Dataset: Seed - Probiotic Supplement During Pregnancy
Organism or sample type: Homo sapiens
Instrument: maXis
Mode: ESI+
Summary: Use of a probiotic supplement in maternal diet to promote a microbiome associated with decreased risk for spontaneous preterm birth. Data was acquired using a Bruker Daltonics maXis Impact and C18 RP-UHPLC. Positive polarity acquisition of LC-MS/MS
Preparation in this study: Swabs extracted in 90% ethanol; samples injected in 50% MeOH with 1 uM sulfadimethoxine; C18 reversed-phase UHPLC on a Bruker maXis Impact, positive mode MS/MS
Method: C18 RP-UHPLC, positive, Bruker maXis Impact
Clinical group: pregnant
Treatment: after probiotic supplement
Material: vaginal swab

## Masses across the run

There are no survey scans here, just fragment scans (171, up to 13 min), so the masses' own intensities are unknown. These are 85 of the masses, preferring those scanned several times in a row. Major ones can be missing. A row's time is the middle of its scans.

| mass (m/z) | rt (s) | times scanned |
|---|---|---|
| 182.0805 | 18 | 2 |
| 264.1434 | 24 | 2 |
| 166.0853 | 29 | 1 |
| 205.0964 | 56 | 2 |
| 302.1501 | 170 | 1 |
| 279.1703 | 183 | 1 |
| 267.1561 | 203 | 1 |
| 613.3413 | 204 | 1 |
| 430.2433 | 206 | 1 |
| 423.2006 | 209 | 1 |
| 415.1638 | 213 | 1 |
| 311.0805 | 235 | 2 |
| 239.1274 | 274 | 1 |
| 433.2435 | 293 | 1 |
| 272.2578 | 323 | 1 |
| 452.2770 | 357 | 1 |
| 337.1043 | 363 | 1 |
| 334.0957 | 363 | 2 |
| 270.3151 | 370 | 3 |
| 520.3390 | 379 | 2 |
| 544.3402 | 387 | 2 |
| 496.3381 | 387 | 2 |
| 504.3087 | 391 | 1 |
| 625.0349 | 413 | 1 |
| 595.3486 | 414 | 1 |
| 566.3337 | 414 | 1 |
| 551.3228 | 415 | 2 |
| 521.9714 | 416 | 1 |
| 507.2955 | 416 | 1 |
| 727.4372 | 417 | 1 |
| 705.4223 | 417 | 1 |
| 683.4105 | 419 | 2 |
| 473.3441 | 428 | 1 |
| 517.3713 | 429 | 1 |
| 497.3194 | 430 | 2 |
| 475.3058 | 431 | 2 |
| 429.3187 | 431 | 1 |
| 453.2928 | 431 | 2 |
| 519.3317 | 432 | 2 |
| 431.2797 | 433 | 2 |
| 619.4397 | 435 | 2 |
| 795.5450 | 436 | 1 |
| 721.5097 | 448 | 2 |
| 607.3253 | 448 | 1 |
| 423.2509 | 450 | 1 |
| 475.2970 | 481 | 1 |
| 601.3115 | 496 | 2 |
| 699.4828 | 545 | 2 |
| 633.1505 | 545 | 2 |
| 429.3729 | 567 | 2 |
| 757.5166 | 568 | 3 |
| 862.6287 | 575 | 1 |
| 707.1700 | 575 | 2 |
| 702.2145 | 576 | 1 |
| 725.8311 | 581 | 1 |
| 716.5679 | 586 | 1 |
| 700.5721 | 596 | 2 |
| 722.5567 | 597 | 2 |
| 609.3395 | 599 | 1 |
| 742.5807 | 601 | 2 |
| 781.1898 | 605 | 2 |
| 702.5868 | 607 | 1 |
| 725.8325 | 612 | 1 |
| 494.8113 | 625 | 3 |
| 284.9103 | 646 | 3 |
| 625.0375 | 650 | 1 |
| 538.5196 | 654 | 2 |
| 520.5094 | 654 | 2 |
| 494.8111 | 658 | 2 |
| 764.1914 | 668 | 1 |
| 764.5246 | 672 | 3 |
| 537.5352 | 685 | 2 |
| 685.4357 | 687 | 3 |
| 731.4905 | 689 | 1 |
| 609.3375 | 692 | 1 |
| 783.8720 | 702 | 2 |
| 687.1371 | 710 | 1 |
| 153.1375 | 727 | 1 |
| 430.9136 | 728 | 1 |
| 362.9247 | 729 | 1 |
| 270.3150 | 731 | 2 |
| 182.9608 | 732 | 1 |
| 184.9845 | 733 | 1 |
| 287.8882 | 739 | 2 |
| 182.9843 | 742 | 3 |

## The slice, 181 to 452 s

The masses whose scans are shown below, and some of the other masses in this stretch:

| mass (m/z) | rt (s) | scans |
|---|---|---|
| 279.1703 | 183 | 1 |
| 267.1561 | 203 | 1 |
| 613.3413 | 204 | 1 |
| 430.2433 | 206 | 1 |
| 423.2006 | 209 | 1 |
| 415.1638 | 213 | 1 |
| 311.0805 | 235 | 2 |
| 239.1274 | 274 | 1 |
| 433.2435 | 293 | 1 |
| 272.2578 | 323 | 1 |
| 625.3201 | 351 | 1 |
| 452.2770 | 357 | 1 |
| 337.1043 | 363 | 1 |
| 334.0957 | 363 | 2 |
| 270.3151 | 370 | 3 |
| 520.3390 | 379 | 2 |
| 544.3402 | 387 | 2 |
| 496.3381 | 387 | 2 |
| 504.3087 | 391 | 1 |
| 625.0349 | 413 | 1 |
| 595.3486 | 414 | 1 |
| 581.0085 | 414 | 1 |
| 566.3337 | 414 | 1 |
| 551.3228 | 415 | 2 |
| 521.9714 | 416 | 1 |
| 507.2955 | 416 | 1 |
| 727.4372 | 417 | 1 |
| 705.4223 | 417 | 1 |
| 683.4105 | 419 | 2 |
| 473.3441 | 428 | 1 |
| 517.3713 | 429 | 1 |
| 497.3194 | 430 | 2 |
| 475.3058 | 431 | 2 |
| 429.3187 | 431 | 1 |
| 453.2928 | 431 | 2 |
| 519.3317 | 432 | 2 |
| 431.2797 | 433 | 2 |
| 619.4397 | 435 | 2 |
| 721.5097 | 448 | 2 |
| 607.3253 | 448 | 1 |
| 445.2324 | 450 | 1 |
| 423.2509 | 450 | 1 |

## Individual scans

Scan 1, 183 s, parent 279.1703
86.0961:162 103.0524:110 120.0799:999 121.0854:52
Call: [M+H]+ of C15H22N2O3; a weak lead is H-Phe-Leu-OH, CC(C)CC(NC(=O)C(N)Cc1ccccc1)C(=O)O or something close to it. Confidence 0.55. Likely class: Carboxylic acids and derivatives.
Peak formulas, by exact mass:
- 120.0799 = C8H10N+
- 86.0961 = C5H12N+

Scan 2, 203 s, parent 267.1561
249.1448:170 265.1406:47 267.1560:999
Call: [M+Na]+ of C13H24O4; a weak lead is Brassylic acid, O=C(O)CCCCCCCCCCCC(=O)O or something close to it. Confidence 0.54.
Peak formulas, by exact mass:
- 267.1560 = C13H24NaO4+ (precursor)
- 249.1448 = C13H22NaO3+ loss of H2O
Ranked candidates for C13H24O4 [M+Na]+:
- Brassylic acid, O=C(O)CCCCCCCCCCCC(=O)O: 41%
- 7-Megastigmene-3,5,6,9-tetraol, CC(O)C=CC1(O)C(C)(C)CC(O)CC1(C)O: 3%
- none of these: 56%

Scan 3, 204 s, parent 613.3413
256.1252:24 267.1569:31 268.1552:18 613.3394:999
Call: The ion is C26H54NaO14+. Another ion of the same compound would help confirm this.

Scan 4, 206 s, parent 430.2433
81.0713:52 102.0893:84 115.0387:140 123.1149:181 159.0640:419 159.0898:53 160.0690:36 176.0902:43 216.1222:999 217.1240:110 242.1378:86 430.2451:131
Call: Likely COC(=O)CCC(=O)OCCN1C(C)(C)CC(OC(=O)CCC(=O)OC)CC1(C)C (C21H35NO8, [M+H]+). Confidence 0.78.
Peak formulas, by exact mass:
- 430.2451 = C21H36NO8+ (precursor)
- 242.1378 = C12H20NO4+
- 216.1222 = C10H18NO4+
- 176.0902 = C7H14NO4+
- 159.0640 = C7H11O4+ from *CCOC(=O)CCC(=O)OC
- 115.0387 = C5H7O3+ from *C(=O)CCC(=O)OC
Ranked candidates for C21H35NO8 [M+H]+:
- COC(=O)CCC(=O)OCCN1C(C)(C)CC(OC(=O)CCC(=O)OC)CC1(C)C: 78%
- none of these: 22%

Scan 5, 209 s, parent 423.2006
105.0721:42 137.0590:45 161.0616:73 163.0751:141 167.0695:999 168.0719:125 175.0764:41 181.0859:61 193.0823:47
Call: [M+H]+ of C22H30O8; best candidate, uncertain: 5,5'-Dimethoxysecoisolariciresinol, COc1cc(CC(CO)C(CO)Cc2cc(OC)c(O)c(OC)c2)cc(OC)c1O. Confidence 0.53. Likely class: Dibenzylbutane lignans.
Peak formulas, by exact mass:
- 181.0859 = C10H13O3+
- 167.0695 = C9H11O3+
- 163.0751 = C10H11O2+
- 137.0590 = C8H9O2+
Ranked candidates for C22H30O8 [M+H]+:
- 5,5'-Dimethoxysecoisolariciresinol, COc1cc(CC(CO)C(CO)Cc2cc(OC)c(O)c(OC)c2)cc(OC)c1O: 53%
- COc1cc(CC(O)C(O)CC(O)CCc2cc(OC)c(O)c(OC)c2)ccc1O: 4%
- none of these: 43%

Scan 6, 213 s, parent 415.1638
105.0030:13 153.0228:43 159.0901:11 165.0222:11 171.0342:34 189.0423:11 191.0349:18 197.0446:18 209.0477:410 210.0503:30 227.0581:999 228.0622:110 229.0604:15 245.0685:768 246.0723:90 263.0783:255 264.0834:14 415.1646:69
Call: Reads as calcium adduct ion (CaC18H31O8+). A better scan would help confirm this. Confidence 0.69.

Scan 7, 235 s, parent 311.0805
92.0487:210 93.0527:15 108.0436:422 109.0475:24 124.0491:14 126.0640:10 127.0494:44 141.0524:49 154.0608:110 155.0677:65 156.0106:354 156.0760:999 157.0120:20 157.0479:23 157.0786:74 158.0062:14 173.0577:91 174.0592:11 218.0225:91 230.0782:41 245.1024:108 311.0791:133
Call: Likely Sulfadimethoxine, COc1cc(NS(=O)(=O)c2ccc(N)cc2)nc(OC)n1 (C12H14N4O4S, [M+H]+). Confidence 0.79.
Peak formulas, by exact mass:
- 311.0791 = C12H15N4O4S+ (precursor)
- 245.1024 = C12H13N4O2+ loss of H2O2S
- 218.0225 = C6H8N3O4S+ from *S(=O)(=O)Nc1cc(OC)nc(OC)n1
- 156.0760 = C6H10N3O2+ from *Nc1cc(OC)nc(OC)n1
- 156.0106 = C6H6NO2S+ from *S(=O)(=O)c1ccc(N)cc1
- 154.0608 = C6H8N3O2+ from *Nc1cc(OC)nc(OC)n1
- 127.0494 = C5H7N2O2+
- 108.0436 = C6H6NO+
- 92.0487 = C6H6N+ from *c1ccc(N)cc1
Ranked candidates for C12H14N4O4S [M+H]+:
- Sulfadimethoxine, COc1cc(NS(=O)(=O)c2ccc(N)cc2)nc(OC)n1: 79%
- sulphamoprine, COc1cc(OC)nc(NS(=O)(=O)c2ccc(N)cc2)n1: 9%
- Sulfadoxine, COc1ncnc(NS(=O)(=O)c2ccc(N)cc2)c1OC: 5%
- none of these: 7%

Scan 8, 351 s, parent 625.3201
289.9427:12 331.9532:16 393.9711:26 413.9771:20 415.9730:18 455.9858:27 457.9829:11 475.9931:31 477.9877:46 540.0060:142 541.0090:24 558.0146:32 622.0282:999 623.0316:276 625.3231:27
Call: The ion is C30H50NaO12+. Another ion of the same compound would help confirm this. Much of the strong signal is not assigned to this ion.

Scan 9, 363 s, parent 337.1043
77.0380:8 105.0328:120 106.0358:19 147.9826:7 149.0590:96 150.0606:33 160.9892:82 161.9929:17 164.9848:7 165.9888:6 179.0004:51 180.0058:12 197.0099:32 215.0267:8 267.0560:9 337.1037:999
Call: Likely Diethylene glycol dibenzoate, O=C(OCCOCCOC(=O)c1ccccc1)c1ccccc1 (C18H18O5, [M+Na]+).

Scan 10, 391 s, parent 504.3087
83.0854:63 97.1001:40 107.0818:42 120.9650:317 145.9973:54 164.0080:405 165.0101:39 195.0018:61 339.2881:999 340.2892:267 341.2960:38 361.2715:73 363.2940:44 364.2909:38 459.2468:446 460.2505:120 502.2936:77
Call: The ion is C25H47NO7P+. A better scan would help confirm this. Confidence 0.94.
Peak formulas, by exact mass:
- 459.2468 = C23H40O7P+ loss of C2H7N
- 361.2715 = C23H37O3+
- 339.2881 = C21H39O3+
- 97.1001 = C7H13+
- 83.0854 = C6H11+

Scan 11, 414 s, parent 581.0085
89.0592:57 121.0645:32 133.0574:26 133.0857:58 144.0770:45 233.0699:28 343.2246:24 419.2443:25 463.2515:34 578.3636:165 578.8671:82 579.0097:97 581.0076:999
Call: Low-mass fragments fit 133.0857 C6H13O3+, 121.0645 C8H9O+, 89.0592 C4H9O2+. Possible markers: 133.0857 (polyethylene glycol unit), 89.0592 (polyethylene glycol unit).

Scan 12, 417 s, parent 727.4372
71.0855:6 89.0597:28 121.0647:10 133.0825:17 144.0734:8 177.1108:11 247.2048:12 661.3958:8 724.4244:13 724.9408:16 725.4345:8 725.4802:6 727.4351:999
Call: Low-mass fragments fit 121.0647 C8H9O+, 89.0597 C4H9O2+, 71.0855 C5H11+. Possible markers: 89.0597 (polyethylene glycol unit).

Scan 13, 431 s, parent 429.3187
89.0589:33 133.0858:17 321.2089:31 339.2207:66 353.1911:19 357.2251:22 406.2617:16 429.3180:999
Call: Best ion formula, uncertain: C22H46NaO6+.

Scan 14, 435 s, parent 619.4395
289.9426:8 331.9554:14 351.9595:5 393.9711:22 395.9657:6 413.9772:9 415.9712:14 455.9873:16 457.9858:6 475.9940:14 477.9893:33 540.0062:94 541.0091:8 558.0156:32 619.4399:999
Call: Best ion formula, uncertain: C31H64NaO10+. Another ion of the same compound would help confirm this.

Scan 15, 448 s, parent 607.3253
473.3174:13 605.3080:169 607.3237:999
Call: Best ion formula, uncertain: C34H48NaO8+. A better scan would help confirm this.

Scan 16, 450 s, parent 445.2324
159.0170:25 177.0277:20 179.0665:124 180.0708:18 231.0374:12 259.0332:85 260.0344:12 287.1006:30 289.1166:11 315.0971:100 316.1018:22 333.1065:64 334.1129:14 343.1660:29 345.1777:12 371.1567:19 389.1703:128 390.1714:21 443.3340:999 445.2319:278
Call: Best ion formula, uncertain: C20H39NaO7P+. Much of the strong signal is not assigned to this ion.

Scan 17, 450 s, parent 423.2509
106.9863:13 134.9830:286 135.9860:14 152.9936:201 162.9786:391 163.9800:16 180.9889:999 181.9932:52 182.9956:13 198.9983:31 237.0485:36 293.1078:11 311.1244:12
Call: [M+H]+ of C20H39O7P; best candidate, uncertain: dibutyl 2-dibutoxyphosphorylbutanedioate, CCCCOC(=O)CC(C(=O)OCCCC)P(=O)(OCCCC)OCCCC. Confidence 0.64.
Peak formulas, by exact mass:
- 180.9889 = C4H6O6P+
- 162.9786 = C4H4O5P+
- 152.9936 = C3H6O5P+
- 134.9830 = C3H4O4P+
Ranked candidates for C20H39O7P [M+H]+:
- dibutyl 2-dibutoxyphosphorylbutanedioate, CCCCOC(=O)CC(C(=O)OCCCC)P(=O)(OCCCC)OCCCC: 64%
- none of these: 36%

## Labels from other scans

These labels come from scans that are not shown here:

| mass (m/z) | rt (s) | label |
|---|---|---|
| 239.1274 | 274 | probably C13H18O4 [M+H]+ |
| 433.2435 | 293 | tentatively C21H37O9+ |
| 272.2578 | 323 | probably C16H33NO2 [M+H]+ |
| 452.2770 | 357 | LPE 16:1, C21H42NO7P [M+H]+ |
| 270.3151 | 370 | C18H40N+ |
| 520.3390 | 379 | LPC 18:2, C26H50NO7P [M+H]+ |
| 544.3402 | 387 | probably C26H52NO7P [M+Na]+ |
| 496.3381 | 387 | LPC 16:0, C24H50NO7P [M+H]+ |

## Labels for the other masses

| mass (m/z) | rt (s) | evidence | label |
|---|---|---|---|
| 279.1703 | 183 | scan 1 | tentatively H-Phe-Leu-OH or an isomer, C15H22N2O3 [M+H]+ |
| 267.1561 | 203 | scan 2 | tentatively Brassylic acid or an isomer, C13H24O4 [M+Na]+, usually a lab contaminant |
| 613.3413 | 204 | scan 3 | probably C26H54NaO14+ |
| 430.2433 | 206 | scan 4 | likely COC(=O)CCC(=O)OCCN1C(C)(C)CC(OC(=O)CCC(=O)OC)CC1(C)C, C21H35NO8 [M+H]+, usually a lab contaminant |
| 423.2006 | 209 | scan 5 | tentatively 5,5'-Dimethoxysecoisolariciresinol, C22H30O8 [M+H]+ |
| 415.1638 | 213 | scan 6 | probably a calcium adduct ion |
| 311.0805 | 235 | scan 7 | likely Sulfadimethoxine, C12H14N4O4S [M+H]+, often an added standard |
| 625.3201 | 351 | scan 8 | probably C30H50NaO12+ (the spectrum may be mixed) |
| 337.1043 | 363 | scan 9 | likely Diethylene glycol dibenzoate, C18H18O5 [M+Na]+, usually a lab contaminant |
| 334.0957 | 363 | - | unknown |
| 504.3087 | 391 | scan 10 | probably C25H47NO7P+ |
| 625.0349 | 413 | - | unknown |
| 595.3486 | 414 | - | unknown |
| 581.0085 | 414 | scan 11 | unknown |
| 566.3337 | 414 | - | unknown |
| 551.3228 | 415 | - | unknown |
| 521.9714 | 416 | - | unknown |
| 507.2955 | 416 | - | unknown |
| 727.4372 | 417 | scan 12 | unknown |
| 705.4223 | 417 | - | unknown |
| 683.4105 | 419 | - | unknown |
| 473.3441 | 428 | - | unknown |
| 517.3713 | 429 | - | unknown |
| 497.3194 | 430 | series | probably an ethoxylated polymer, in a series 44.026 Da apart in neutral mass |
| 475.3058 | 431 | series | probably an ethoxylated polymer, in a series 44.026 Da apart in neutral mass |
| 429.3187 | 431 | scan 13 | tentatively C22H46NaO6+ |
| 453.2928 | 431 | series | probably an ethoxylated polymer, in a series 44.026 Da apart in neutral mass |
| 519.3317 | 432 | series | probably an ethoxylated polymer, in a series 44.026 Da apart in neutral mass |
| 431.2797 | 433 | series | probably an ethoxylated polymer, in a series 44.026 Da apart in neutral mass |
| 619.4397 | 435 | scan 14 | tentatively C31H64NaO10+ |
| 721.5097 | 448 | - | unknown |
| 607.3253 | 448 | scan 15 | tentatively C34H48NaO8+ |
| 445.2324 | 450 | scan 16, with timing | probably [M+Na]+ of the molecule that gives 423.2509 (tentatively dibutyl 2-dibutoxyphosphorylbutanedioate), usually a lab contaminant |
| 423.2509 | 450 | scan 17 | tentatively dibutyl 2-dibutoxyphosphorylbutanedioate, C20H39O7P [M+H]+, usually a lab contaminant |

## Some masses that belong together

- At 450 s, 2 masses probably come from one molecule, tentatively dibutyl 2-dibutoxyphosphorylbutanedioate (C20H39O7P), usually a lab contaminant: 423.2509 [M+H]+ and 445.2324 [M+Na]+.